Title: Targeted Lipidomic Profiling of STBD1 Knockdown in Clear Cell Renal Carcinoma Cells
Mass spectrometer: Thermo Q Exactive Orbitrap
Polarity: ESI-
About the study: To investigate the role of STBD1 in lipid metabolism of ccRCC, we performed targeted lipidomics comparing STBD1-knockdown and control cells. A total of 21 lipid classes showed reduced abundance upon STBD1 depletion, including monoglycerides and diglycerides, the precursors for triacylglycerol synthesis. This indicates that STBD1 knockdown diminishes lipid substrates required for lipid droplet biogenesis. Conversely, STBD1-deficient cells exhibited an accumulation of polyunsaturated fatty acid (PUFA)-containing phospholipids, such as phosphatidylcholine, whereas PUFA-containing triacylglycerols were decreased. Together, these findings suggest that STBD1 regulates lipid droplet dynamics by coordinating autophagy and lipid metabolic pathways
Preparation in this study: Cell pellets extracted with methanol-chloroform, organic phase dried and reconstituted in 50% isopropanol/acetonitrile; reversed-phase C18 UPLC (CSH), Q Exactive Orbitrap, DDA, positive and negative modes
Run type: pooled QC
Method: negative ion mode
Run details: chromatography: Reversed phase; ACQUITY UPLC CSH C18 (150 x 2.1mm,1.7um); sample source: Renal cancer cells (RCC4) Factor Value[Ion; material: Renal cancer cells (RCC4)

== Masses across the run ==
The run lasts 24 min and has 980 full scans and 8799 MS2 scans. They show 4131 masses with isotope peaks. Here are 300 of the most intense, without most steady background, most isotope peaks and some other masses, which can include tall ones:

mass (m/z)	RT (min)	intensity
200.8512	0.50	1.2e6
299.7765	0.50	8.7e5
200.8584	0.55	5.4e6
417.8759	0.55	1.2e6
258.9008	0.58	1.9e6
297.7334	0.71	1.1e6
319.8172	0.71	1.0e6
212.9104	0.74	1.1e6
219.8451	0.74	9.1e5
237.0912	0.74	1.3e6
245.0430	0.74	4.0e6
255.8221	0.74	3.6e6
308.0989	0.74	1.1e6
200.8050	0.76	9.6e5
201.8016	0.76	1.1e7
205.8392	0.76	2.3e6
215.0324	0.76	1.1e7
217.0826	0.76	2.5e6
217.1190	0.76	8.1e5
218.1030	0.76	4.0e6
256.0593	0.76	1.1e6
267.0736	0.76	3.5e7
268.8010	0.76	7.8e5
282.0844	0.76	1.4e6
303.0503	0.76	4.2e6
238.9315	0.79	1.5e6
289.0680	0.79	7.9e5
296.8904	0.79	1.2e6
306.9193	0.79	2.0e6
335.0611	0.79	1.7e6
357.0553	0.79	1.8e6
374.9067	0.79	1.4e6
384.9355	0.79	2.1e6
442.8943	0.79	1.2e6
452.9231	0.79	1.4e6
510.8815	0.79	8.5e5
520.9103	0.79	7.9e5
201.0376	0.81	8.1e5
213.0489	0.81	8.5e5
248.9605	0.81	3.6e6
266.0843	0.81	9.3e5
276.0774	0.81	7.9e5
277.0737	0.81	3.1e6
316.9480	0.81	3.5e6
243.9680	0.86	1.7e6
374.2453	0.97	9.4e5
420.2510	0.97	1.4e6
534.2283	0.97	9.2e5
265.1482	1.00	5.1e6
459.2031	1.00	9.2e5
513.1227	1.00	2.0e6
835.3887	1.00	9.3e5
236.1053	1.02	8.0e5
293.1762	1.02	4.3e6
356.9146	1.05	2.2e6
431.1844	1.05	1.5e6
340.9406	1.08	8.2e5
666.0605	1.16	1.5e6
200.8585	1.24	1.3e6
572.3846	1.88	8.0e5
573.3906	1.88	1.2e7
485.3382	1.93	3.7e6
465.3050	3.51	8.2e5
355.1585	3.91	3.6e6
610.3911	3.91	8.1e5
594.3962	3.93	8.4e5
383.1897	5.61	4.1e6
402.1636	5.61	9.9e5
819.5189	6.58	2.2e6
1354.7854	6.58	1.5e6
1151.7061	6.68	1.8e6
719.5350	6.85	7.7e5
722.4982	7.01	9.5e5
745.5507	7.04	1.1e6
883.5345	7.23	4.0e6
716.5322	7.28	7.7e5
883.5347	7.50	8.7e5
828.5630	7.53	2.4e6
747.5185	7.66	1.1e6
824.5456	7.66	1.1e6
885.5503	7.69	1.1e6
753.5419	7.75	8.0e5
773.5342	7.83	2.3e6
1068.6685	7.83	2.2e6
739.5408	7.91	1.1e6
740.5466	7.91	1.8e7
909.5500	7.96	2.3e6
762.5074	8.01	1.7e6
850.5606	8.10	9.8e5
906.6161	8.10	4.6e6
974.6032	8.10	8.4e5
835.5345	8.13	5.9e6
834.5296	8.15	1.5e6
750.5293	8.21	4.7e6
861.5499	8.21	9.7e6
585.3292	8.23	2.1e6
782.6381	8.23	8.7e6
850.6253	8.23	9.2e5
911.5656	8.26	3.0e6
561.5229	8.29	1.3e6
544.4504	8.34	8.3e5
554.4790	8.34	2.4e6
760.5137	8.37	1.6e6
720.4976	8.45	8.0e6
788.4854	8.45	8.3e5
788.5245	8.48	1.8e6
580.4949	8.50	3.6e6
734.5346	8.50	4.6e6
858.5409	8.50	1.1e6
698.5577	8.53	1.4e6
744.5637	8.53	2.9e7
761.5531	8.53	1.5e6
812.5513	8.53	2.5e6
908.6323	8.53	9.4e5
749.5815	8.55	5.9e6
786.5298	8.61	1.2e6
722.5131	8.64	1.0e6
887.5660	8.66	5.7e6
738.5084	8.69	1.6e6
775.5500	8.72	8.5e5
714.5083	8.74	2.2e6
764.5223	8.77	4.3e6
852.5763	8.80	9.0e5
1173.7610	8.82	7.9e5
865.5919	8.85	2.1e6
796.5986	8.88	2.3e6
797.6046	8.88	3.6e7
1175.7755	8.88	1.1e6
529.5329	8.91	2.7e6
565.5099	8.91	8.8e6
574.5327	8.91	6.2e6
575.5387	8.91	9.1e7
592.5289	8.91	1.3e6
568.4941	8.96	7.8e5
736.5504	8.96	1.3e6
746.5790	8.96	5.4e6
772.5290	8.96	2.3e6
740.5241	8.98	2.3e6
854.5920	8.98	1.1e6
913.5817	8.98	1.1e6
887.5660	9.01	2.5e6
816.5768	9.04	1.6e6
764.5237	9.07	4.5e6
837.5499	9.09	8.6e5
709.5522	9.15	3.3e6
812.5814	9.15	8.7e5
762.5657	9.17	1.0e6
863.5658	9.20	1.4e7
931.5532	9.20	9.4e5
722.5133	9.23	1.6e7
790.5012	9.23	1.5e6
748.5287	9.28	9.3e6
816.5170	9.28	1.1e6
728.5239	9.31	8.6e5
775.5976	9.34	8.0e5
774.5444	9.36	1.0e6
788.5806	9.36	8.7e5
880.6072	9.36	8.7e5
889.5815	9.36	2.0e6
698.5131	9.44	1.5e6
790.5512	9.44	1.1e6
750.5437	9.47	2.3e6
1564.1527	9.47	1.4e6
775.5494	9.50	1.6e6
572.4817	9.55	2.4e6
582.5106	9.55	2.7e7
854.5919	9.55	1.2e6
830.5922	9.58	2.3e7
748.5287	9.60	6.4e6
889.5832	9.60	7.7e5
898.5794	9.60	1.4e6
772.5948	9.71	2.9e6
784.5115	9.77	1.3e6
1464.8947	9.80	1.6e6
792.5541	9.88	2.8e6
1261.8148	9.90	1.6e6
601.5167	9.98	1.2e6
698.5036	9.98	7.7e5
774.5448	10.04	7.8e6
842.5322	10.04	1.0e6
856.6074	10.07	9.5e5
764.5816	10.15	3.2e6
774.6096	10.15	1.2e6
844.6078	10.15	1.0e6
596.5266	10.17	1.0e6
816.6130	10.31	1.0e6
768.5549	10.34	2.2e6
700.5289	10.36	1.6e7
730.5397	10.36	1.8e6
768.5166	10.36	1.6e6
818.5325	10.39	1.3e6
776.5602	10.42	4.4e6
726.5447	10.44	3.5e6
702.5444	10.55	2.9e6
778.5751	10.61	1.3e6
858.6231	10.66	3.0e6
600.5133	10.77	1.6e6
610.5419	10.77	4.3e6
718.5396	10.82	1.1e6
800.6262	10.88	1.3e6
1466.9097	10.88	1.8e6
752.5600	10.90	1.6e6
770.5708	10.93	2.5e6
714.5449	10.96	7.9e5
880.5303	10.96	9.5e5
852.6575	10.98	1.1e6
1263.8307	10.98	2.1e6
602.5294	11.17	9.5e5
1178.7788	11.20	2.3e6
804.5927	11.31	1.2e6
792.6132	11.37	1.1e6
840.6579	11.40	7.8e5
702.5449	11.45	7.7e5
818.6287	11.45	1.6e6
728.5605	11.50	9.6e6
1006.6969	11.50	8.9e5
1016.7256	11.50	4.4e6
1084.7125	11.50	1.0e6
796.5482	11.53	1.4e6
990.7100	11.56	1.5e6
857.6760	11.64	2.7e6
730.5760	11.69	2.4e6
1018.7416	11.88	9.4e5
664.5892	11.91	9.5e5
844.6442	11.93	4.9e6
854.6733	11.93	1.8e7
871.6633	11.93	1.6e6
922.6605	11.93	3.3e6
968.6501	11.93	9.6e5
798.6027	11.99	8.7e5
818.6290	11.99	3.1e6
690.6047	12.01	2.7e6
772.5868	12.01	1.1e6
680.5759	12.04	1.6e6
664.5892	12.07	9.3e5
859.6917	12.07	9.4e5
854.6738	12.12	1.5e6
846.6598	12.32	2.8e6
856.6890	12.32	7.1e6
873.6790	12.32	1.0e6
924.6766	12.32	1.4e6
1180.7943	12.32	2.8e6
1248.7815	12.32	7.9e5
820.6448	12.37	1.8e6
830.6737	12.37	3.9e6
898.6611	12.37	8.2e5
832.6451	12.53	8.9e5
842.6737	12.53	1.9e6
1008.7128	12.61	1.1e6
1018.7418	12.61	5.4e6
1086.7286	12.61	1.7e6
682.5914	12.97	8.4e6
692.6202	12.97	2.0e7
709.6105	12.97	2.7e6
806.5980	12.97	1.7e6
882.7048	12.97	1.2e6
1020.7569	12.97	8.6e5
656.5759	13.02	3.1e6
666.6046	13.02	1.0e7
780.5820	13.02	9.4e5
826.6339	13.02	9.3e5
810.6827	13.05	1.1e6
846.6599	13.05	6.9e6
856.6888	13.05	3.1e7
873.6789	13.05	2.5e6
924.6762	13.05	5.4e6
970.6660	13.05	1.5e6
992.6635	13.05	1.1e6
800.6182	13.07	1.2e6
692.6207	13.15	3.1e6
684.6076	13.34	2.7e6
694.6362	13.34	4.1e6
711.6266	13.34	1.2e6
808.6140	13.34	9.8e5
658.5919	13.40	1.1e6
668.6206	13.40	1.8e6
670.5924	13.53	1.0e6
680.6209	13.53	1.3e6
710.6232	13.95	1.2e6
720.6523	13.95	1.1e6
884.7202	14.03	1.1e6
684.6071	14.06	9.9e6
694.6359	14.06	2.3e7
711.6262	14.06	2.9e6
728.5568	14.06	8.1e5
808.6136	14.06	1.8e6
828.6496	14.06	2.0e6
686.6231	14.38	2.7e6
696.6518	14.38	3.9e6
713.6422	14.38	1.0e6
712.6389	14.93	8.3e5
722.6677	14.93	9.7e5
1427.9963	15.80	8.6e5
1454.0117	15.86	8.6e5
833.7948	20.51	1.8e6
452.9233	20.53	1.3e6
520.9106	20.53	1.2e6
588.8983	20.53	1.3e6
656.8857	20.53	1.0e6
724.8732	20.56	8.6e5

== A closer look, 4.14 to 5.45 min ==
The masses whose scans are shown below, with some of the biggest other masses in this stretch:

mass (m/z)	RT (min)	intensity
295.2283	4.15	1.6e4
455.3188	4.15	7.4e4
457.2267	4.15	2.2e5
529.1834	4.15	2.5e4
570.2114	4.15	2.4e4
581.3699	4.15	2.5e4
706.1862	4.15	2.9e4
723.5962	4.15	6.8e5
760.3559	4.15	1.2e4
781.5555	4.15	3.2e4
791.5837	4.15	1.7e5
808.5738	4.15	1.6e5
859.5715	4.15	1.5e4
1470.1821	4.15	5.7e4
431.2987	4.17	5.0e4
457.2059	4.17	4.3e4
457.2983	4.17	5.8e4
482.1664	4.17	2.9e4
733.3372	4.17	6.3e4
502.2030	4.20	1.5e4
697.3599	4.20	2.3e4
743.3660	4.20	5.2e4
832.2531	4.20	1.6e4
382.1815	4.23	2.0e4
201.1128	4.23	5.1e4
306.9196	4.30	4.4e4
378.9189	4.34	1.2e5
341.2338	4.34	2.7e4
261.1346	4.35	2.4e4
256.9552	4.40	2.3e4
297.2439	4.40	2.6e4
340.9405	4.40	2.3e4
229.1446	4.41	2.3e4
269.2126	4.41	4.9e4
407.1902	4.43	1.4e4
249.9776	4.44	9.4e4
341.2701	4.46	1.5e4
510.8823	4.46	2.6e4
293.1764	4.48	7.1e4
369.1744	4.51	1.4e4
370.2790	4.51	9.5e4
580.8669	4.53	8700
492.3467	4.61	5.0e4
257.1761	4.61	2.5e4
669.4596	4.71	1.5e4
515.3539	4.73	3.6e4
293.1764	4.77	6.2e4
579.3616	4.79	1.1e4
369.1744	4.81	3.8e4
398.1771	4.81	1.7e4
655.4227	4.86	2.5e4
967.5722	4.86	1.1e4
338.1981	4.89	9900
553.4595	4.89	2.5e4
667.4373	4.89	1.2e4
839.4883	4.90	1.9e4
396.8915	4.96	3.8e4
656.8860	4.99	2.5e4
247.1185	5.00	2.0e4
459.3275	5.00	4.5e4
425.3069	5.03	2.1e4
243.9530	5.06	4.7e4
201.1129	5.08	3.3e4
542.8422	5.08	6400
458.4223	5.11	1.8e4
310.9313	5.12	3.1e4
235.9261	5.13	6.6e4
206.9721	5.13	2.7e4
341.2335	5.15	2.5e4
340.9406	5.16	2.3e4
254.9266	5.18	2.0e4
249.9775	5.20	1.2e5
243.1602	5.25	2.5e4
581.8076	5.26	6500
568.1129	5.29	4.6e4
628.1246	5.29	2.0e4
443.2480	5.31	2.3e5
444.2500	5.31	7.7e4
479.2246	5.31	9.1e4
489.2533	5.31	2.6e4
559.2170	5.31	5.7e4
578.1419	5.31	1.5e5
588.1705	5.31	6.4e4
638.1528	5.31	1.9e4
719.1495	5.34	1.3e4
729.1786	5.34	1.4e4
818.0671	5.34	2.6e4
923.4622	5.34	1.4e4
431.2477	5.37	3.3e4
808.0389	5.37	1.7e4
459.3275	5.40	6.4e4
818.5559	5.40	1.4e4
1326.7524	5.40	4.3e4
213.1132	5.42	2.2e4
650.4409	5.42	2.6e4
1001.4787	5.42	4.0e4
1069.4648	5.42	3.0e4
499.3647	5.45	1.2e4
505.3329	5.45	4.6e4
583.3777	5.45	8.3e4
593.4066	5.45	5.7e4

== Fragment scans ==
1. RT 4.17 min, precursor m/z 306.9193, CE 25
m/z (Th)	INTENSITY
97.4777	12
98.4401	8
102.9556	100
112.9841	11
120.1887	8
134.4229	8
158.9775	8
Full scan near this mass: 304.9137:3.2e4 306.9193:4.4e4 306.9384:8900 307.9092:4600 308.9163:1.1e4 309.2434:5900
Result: Reads as inorganic or metal-containing ion. A better scan would help confirm this. (p = 0.78)

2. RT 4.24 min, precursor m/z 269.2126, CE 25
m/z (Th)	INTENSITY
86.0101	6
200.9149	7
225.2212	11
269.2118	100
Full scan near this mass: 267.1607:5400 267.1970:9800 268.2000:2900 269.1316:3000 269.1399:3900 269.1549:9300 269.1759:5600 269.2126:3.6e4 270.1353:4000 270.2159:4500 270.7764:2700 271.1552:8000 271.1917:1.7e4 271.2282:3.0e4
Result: Best ion formula, uncertain: C16H29O3-.

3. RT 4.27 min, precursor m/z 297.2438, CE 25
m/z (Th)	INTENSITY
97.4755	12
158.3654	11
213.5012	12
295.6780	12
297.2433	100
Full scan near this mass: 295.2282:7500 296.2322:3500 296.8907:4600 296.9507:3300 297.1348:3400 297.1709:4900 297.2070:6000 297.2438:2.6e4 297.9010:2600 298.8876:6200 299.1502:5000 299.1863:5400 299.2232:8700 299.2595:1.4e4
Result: Best ion formula, uncertain: C18H33O3-. A better scan would help confirm this.

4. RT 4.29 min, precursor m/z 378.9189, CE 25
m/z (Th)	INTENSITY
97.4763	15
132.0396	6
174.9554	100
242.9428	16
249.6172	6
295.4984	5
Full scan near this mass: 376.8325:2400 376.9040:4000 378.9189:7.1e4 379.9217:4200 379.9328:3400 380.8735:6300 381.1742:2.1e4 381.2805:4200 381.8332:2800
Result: Reads as inorganic or metal-containing ion. A better scan would help confirm this. (p = 0.78)

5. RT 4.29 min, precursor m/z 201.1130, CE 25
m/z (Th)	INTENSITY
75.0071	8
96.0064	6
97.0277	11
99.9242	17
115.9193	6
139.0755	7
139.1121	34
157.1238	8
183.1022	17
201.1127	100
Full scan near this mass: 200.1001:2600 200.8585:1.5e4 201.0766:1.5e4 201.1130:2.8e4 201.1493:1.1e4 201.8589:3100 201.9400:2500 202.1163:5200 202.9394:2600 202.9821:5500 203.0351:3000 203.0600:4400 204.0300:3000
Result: Likely formula C10H18O4 ([M-H]-, ion C10H17O4-). A better scan would help confirm this. (p = 0.84) The spectrum may be mixed.
Peaks: 139.0755 C8H11O2- (loss of C2H6O2) | 139.1121 C9H15O- (loss of CH2O3) | 157.1238 C9H17O2- (loss of CO2) | 183.1022 C10H15O3- (loss of H2O) | 201.1127 precursor
Chance of each structure for C10H18O4 [M-H]-: 0.13 Sebacic acid, O=C(O)CCCCCCCCC(=O)O | 0.87 not listed

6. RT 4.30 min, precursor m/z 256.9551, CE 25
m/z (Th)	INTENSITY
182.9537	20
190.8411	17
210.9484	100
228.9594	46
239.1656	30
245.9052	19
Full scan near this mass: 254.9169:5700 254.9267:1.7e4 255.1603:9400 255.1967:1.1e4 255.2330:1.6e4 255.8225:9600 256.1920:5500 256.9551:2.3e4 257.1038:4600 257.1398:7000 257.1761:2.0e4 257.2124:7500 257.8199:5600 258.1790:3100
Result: Reads as inorganic or metal-containing ion. (p = 0.80) The spectrum may be mixed.

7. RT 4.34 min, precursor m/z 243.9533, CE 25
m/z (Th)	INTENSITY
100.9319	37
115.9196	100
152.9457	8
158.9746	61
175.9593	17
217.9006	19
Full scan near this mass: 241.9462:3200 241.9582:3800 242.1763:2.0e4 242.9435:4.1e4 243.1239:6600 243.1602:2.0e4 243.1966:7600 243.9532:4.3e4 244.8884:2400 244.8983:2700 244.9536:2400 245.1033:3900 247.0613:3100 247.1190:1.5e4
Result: Reads as inorganic or metal-containing ion. (p = 0.80)

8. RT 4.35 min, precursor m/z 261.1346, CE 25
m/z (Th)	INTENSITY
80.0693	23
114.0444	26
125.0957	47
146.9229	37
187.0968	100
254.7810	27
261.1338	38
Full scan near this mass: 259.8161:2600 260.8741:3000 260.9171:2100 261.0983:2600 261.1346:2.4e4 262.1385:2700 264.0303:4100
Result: Best ion formula, uncertain: C12H21O6-.

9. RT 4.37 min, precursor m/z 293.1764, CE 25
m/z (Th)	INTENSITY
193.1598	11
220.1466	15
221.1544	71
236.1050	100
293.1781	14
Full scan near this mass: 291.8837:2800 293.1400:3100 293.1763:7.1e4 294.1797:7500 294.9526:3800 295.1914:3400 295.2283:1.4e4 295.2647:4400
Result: Likely formula C17H26O4 ([M-H]-, ion C17H25O4-). (p = 0.99).
Peaks: 193.1598 C13H21O- | 220.1466 C14H20O2-• | 221.1544 C14H21O2- (loss of C3H4O2) | 236.1050 C13H16O4-• | 293.1781 precursor
Chance of each structure for C17H26O4 [M-H]-: 0.37 CC(C)(C)C1=CC(O)(CCC(=O)O)C=C(C(C)(C)C)C1=O | 0.04 CCOC(=O)C1=CC(O)(C(C)(C)C)C(=O)C(C(C)(C)C)=C1 | 0.04 (3,5-ditert-butyl-4-hydroxyphenyl) 3-hydroxypropanoate, CC(C)(C)c1cc(OC(=O)CCO)cc(C(C)(C)C)c1O | 0.55 not listed

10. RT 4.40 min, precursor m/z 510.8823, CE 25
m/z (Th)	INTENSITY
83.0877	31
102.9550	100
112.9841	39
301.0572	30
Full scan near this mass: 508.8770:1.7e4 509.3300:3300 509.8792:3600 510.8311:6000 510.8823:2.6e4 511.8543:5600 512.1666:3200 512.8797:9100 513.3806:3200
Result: Reads as inorganic or metal-containing ion. A better scan would help confirm this. (p = 0.78)

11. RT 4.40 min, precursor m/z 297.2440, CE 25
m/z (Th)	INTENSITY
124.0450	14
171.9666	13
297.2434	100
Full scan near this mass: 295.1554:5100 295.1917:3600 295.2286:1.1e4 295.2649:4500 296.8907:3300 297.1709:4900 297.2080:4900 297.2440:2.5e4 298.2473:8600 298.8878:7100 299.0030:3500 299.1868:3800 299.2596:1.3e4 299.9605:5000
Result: Best ion formula, uncertain: C18H33O3-. A better scan would help confirm this.

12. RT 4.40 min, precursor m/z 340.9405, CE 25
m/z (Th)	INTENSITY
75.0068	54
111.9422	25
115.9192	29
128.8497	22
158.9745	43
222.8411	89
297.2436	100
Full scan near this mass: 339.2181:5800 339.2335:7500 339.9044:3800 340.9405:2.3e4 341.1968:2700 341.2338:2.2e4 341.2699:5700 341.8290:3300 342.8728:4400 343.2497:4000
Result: Reads as inorganic or metal-containing ion. A better scan would help confirm this. (p = 0.78) The spectrum may be mixed.

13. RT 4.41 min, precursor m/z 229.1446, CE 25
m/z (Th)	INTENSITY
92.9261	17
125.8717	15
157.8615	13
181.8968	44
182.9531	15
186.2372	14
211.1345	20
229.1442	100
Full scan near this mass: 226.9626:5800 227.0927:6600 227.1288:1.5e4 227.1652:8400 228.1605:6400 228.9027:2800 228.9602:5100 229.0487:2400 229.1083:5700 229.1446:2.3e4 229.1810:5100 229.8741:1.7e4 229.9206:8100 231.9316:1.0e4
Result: Best ion formula, uncertain: C12H21O4-.

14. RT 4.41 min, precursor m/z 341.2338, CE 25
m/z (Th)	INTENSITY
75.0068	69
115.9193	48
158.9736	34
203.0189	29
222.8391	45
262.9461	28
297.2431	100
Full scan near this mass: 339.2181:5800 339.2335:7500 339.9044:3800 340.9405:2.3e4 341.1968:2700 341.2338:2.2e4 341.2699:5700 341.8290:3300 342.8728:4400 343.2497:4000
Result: Best ion formula, uncertain: C19H33O5-. Much of the strong signal is not assigned to this ion. The spectrum may be mixed.

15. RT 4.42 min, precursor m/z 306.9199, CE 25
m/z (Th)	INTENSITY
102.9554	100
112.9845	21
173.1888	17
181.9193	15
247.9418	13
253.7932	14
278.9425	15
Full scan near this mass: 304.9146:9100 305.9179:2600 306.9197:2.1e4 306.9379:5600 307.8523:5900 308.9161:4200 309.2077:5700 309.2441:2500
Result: Reads as inorganic or metal-containing ion. (p = 0.65)

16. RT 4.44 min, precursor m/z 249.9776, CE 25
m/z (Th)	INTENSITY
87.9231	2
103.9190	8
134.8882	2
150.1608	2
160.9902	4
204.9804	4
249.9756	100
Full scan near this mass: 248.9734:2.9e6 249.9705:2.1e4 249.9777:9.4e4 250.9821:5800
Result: Reads as inorganic or metal-containing ion. A better scan would help confirm this. (p = 0.78)

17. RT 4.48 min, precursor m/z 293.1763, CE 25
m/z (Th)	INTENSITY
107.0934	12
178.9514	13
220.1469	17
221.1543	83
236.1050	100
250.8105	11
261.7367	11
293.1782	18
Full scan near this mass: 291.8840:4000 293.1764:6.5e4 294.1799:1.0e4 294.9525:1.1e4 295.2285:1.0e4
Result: Likely formula C17H26O4 ([M-H]-, ion C17H25O4-). (p = 0.97).
Peaks: 220.1469 C14H20O2-• | 221.1543 C14H21O2- (loss of C3H4O2) | 236.1050 C13H16O4-• | 293.1782 precursor
Chance of each structure for C17H26O4 [M-H]-: 0.36 CC(C)(C)C1=CC(O)(CCC(=O)O)C=C(C(C)(C)C)C1=O | 0.04 CCOC(=O)C1=CC(O)(C(C)(C)C)C(=O)C(C(C)(C)C)=C1 | 0.04 (3,5-ditert-butyl-4-hydroxyphenyl) 3-hydroxypropanoate, CC(C)(C)c1cc(OC(=O)CCO)cc(C(C)(C)C)c1O | 0.56 not listed

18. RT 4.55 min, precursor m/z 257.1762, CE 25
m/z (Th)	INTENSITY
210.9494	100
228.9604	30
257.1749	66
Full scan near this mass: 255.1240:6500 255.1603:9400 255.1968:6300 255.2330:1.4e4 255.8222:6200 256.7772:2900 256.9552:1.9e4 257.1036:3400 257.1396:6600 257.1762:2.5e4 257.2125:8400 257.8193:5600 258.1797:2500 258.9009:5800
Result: Best ion formula, uncertain: C14H25O4-. A better scan would help confirm this. The spectrum may be mixed.

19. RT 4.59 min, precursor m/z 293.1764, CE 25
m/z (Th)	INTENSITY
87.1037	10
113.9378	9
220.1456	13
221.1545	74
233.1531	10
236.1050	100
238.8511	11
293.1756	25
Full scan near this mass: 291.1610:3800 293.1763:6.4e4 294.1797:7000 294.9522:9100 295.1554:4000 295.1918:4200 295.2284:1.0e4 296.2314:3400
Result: Composition C17H25O4-; not identified further. (p = 1.00).
Peaks: 221.1545 C14H21O2- (loss of C3H4O2) | 236.1050 C13H16O4-• | 293.1756 precursor

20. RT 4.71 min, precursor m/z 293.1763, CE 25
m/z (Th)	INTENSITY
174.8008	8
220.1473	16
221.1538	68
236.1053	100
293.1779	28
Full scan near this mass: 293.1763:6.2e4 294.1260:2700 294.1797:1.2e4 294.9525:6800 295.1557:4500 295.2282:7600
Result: Likely formula C17H26O4 ([M-H]-, ion C17H25O4-). (p = 0.99).
Peaks: 220.1473 C14H20O2-• | 221.1538 C14H21O2- (loss of C3H4O2) | 236.1053 C13H16O4-• | 293.1779 precursor
Chance of each structure for C17H26O4 [M-H]-: 0.37 CC(C)(C)C1=CC(O)(CCC(=O)O)C=C(C(C)(C)C)C1=O | 0.04 CCOC(=O)C1=CC(O)(C(C)(C)C)C(=O)C(C(C)(C)C)=C1 | 0.04 (3,5-ditert-butyl-4-hydroxyphenyl) 3-hydroxypropanoate, CC(C)(C)c1cc(OC(=O)CCO)cc(C(C)(C)C)c1O | 0.55 not listed

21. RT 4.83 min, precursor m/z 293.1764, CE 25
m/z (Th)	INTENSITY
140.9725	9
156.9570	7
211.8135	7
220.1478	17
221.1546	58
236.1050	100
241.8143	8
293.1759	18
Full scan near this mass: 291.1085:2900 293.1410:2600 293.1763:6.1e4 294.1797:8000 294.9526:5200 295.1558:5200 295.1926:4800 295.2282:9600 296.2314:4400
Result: Likely formula C17H26O4 ([M-H]-, ion C17H25O4-). (p = 0.97).
Peaks: 221.1546 C14H21O2- (loss of C3H4O2) | 236.1050 C13H16O4-• | 293.1759 precursor
Chance of each structure for C17H26O4 [M-H]-: 0.36 CC(C)(C)C1=CC(O)(CCC(=O)O)C=C(C(C)(C)C)C1=O | 0.04 CCOC(=O)C1=CC(O)(C(C)(C)C)C(=O)C(C(C)(C)C)=C1 | 0.04 (3,5-ditert-butyl-4-hydroxyphenyl) 3-hydroxypropanoate, CC(C)(C)c1cc(OC(=O)CCO)cc(C(C)(C)C)c1O | 0.56 not listed

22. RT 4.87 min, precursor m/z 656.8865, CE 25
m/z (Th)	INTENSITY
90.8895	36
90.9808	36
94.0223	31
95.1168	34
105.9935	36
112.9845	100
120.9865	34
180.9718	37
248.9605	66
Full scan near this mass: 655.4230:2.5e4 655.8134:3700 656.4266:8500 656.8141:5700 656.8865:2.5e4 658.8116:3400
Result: Reads as inorganic or metal-containing ion. (p = 0.65)

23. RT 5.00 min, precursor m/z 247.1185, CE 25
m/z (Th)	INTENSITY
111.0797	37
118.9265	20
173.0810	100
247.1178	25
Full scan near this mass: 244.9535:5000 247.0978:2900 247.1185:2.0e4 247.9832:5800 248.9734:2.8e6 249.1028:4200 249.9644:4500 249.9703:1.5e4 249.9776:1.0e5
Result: Best ion formula, uncertain: C11H19O6-. This ion alone may not settle the call. (p = 0.83).
Peaks: 173.0810 C8H13O4- (loss of C3H6O2) | 247.1178 precursor

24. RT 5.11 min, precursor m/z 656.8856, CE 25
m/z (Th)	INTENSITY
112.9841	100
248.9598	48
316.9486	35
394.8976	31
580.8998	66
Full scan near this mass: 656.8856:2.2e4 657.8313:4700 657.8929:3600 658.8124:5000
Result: Reads as inorganic or metal-containing ion. (p = 0.65)

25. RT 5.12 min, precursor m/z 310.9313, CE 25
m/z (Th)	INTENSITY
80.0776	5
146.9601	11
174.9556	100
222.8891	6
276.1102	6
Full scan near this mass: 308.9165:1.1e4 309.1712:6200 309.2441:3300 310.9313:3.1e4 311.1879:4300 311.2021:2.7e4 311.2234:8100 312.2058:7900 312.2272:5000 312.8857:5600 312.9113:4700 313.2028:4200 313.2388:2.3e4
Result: Reads as inorganic or metal-containing ion. (p = 0.65) The spectrum may be mixed.

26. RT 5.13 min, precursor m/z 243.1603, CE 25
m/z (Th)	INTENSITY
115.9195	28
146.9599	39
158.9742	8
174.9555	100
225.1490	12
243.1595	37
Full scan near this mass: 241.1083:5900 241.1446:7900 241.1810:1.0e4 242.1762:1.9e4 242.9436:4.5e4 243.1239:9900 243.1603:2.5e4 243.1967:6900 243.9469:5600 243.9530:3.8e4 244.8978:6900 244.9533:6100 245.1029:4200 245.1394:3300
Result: Best ion formula, uncertain: C13H23O4-. Much of the strong signal is not assigned to this ion. The spectrum may be mixed.

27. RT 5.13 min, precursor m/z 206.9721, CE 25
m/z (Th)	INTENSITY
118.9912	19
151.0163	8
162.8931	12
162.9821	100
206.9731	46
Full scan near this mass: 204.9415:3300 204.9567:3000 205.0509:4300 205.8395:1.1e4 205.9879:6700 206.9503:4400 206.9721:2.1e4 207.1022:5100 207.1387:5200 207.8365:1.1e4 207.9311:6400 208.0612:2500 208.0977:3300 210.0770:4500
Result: Reads as inorganic or metal-containing ion. (p = 0.80)

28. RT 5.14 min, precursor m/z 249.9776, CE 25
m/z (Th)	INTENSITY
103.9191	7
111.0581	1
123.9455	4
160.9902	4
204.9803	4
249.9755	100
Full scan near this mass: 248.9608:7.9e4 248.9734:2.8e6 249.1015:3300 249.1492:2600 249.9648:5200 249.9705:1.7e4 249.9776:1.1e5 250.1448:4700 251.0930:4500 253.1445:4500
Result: Reads as inorganic or metal-containing ion. (p = 0.65)

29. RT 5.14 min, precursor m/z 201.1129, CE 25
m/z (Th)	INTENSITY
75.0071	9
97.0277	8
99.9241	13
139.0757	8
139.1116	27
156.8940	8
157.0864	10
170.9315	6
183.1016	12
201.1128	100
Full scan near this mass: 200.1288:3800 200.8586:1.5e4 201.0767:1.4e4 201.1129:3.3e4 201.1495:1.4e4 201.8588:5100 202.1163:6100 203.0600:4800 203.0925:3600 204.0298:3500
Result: Best ion formula, uncertain: C10H17O4-. A better scan would help confirm this. The spectrum may be mixed.

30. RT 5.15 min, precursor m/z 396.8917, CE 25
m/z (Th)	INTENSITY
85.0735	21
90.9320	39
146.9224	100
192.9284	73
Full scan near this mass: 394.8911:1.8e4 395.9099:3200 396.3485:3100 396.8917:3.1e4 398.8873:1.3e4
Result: Reads as inorganic or metal-containing ion. A better scan would help confirm this. (p = 0.78)

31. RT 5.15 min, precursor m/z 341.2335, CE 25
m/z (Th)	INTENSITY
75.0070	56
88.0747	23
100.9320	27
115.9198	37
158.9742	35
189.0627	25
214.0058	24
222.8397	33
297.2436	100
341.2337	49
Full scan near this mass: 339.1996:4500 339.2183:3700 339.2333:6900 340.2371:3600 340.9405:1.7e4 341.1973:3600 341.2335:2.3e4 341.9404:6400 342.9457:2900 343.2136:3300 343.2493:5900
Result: Best ion formula, uncertain: C19H33O5-. Much of the strong signal is not assigned to this ion.

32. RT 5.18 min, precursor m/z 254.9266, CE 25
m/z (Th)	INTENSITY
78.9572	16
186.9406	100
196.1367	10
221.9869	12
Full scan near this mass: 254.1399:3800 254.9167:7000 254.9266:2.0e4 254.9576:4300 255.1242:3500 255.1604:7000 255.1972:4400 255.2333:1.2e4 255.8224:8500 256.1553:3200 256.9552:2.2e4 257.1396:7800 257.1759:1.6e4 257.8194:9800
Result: Reads as inorganic or metal-containing ion. (p = 0.65) The spectrum may be mixed.

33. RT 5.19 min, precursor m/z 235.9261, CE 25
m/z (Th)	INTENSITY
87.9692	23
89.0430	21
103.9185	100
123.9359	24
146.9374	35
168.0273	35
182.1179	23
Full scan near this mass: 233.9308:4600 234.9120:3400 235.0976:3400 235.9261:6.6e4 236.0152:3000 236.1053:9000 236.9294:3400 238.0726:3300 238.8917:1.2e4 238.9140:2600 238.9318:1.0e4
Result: Reads as inorganic or metal-containing ion. (p = 0.65)

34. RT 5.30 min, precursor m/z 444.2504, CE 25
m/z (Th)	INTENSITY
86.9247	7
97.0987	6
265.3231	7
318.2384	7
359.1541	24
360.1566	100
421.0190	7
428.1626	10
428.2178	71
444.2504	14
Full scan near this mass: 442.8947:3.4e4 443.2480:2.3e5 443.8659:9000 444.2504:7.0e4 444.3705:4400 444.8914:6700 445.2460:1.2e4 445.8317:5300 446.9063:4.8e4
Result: Formula candidates: C24H34N3O5- 0.32. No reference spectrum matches.

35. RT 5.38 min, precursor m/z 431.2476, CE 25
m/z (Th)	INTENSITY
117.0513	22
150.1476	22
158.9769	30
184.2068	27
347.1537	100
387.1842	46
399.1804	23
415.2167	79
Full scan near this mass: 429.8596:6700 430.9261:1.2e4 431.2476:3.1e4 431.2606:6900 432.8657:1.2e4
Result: Formula candidates: C25H36ClN2O2- 0.12. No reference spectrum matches.

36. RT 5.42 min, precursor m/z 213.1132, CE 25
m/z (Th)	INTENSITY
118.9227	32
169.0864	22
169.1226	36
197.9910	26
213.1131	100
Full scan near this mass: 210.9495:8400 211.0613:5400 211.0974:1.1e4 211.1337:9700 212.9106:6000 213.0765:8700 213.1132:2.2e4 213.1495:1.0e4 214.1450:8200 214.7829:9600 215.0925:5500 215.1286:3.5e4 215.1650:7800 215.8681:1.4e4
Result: Best ion formula, uncertain: C11H17O4-. The spectrum may be mixed.

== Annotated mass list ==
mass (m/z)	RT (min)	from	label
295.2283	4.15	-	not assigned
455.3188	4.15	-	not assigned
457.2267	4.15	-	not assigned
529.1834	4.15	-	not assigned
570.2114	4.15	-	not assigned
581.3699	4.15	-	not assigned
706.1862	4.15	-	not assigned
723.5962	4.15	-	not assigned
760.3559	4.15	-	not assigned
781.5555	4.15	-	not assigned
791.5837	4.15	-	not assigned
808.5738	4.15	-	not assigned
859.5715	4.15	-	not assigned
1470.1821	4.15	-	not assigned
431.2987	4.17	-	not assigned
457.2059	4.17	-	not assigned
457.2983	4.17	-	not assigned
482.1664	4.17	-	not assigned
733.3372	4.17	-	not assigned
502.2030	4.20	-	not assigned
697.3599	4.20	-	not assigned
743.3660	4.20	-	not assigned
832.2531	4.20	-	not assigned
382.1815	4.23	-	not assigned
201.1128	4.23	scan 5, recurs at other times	probably C10H18O4 [M-H]- (the spectrum may be mixed) (perhaps background, or a peak's tail)
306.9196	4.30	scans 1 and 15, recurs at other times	probably an inorganic or metal-containing ion (perhaps background, or a peak's tail)
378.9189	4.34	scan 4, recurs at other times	probably an inorganic or metal-containing ion (perhaps background, or a peak's tail)
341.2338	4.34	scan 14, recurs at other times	tentatively C19H33O5- (the spectrum may be mixed) (perhaps background, or a peak's tail)
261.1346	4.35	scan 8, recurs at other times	tentatively C12H21O6- (perhaps background, or a peak's tail)
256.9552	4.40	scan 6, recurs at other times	probably an inorganic or metal-containing ion (perhaps background, or a peak's tail)
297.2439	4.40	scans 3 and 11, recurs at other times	tentatively C18H33O3- (perhaps background, or a peak's tail)
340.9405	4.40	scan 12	probably an inorganic or metal-containing ion
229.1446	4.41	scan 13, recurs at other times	tentatively C12H21O4- (perhaps background, or a peak's tail)
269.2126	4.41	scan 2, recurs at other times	tentatively C16H29O3- (perhaps background, or a peak's tail)
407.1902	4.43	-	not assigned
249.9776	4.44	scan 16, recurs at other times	probably an inorganic or metal-containing ion (perhaps background, or a peak's tail)
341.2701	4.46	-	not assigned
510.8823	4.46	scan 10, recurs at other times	probably an inorganic or metal-containing ion (perhaps background, or a peak's tail)
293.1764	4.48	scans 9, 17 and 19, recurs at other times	probably C17H26O4 [M-H]- (perhaps background, or a peak's tail)
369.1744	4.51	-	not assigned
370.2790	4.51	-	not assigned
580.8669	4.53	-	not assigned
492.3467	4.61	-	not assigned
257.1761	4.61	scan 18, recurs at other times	tentatively C14H25O4- (the spectrum may be mixed) (perhaps background, or a peak's tail)
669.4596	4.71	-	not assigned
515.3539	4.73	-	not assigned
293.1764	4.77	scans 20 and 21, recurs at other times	probably C17H26O4 [M-H]- (perhaps background, or a peak's tail)
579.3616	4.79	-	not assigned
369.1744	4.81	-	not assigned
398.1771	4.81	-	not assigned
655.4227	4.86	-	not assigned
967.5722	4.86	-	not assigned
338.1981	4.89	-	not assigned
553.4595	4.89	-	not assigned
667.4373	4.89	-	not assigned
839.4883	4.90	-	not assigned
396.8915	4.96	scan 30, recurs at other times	probably an inorganic or metal-containing ion (perhaps background, or a peak's tail)
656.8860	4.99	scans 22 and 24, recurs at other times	probably an inorganic or metal-containing ion (perhaps background, or a peak's tail)
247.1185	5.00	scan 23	tentatively C11H19O6-
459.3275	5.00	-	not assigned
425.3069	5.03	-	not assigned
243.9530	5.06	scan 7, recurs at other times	probably an inorganic or metal-containing ion (perhaps background, or a peak's tail)
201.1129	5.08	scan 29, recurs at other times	tentatively C10H17O4- (the spectrum may be mixed) (perhaps background, or a peak's tail)
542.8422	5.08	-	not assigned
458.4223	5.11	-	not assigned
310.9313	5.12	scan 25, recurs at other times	probably an inorganic or metal-containing ion (perhaps background, or a peak's tail)
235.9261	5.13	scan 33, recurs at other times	probably an inorganic or metal-containing ion (perhaps background, or a peak's tail)
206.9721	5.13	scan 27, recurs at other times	probably an inorganic or metal-containing ion (perhaps background, or a peak's tail)
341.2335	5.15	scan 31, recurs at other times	tentatively C19H33O5- (the spectrum may be mixed) (perhaps background, or a peak's tail)
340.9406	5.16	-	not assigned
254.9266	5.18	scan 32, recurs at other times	probably an inorganic or metal-containing ion (perhaps background, or a peak's tail)
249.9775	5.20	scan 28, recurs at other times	probably an inorganic or metal-containing ion (perhaps background, or a peak's tail)
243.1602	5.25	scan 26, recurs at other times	tentatively C13H23O4- (the spectrum may be mixed) (perhaps background, or a peak's tail)
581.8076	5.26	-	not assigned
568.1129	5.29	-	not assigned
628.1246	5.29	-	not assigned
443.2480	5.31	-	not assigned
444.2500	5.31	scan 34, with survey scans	probably an isotope peak of 443.2480
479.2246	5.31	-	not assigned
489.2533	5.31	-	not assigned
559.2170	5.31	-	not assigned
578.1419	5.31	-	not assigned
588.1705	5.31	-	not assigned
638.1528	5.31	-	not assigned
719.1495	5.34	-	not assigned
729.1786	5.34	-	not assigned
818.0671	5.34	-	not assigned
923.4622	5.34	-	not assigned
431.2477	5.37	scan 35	not assigned
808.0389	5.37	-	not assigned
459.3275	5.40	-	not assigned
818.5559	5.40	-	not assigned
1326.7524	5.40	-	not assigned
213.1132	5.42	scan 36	tentatively C11H17O4- (the spectrum may be mixed)
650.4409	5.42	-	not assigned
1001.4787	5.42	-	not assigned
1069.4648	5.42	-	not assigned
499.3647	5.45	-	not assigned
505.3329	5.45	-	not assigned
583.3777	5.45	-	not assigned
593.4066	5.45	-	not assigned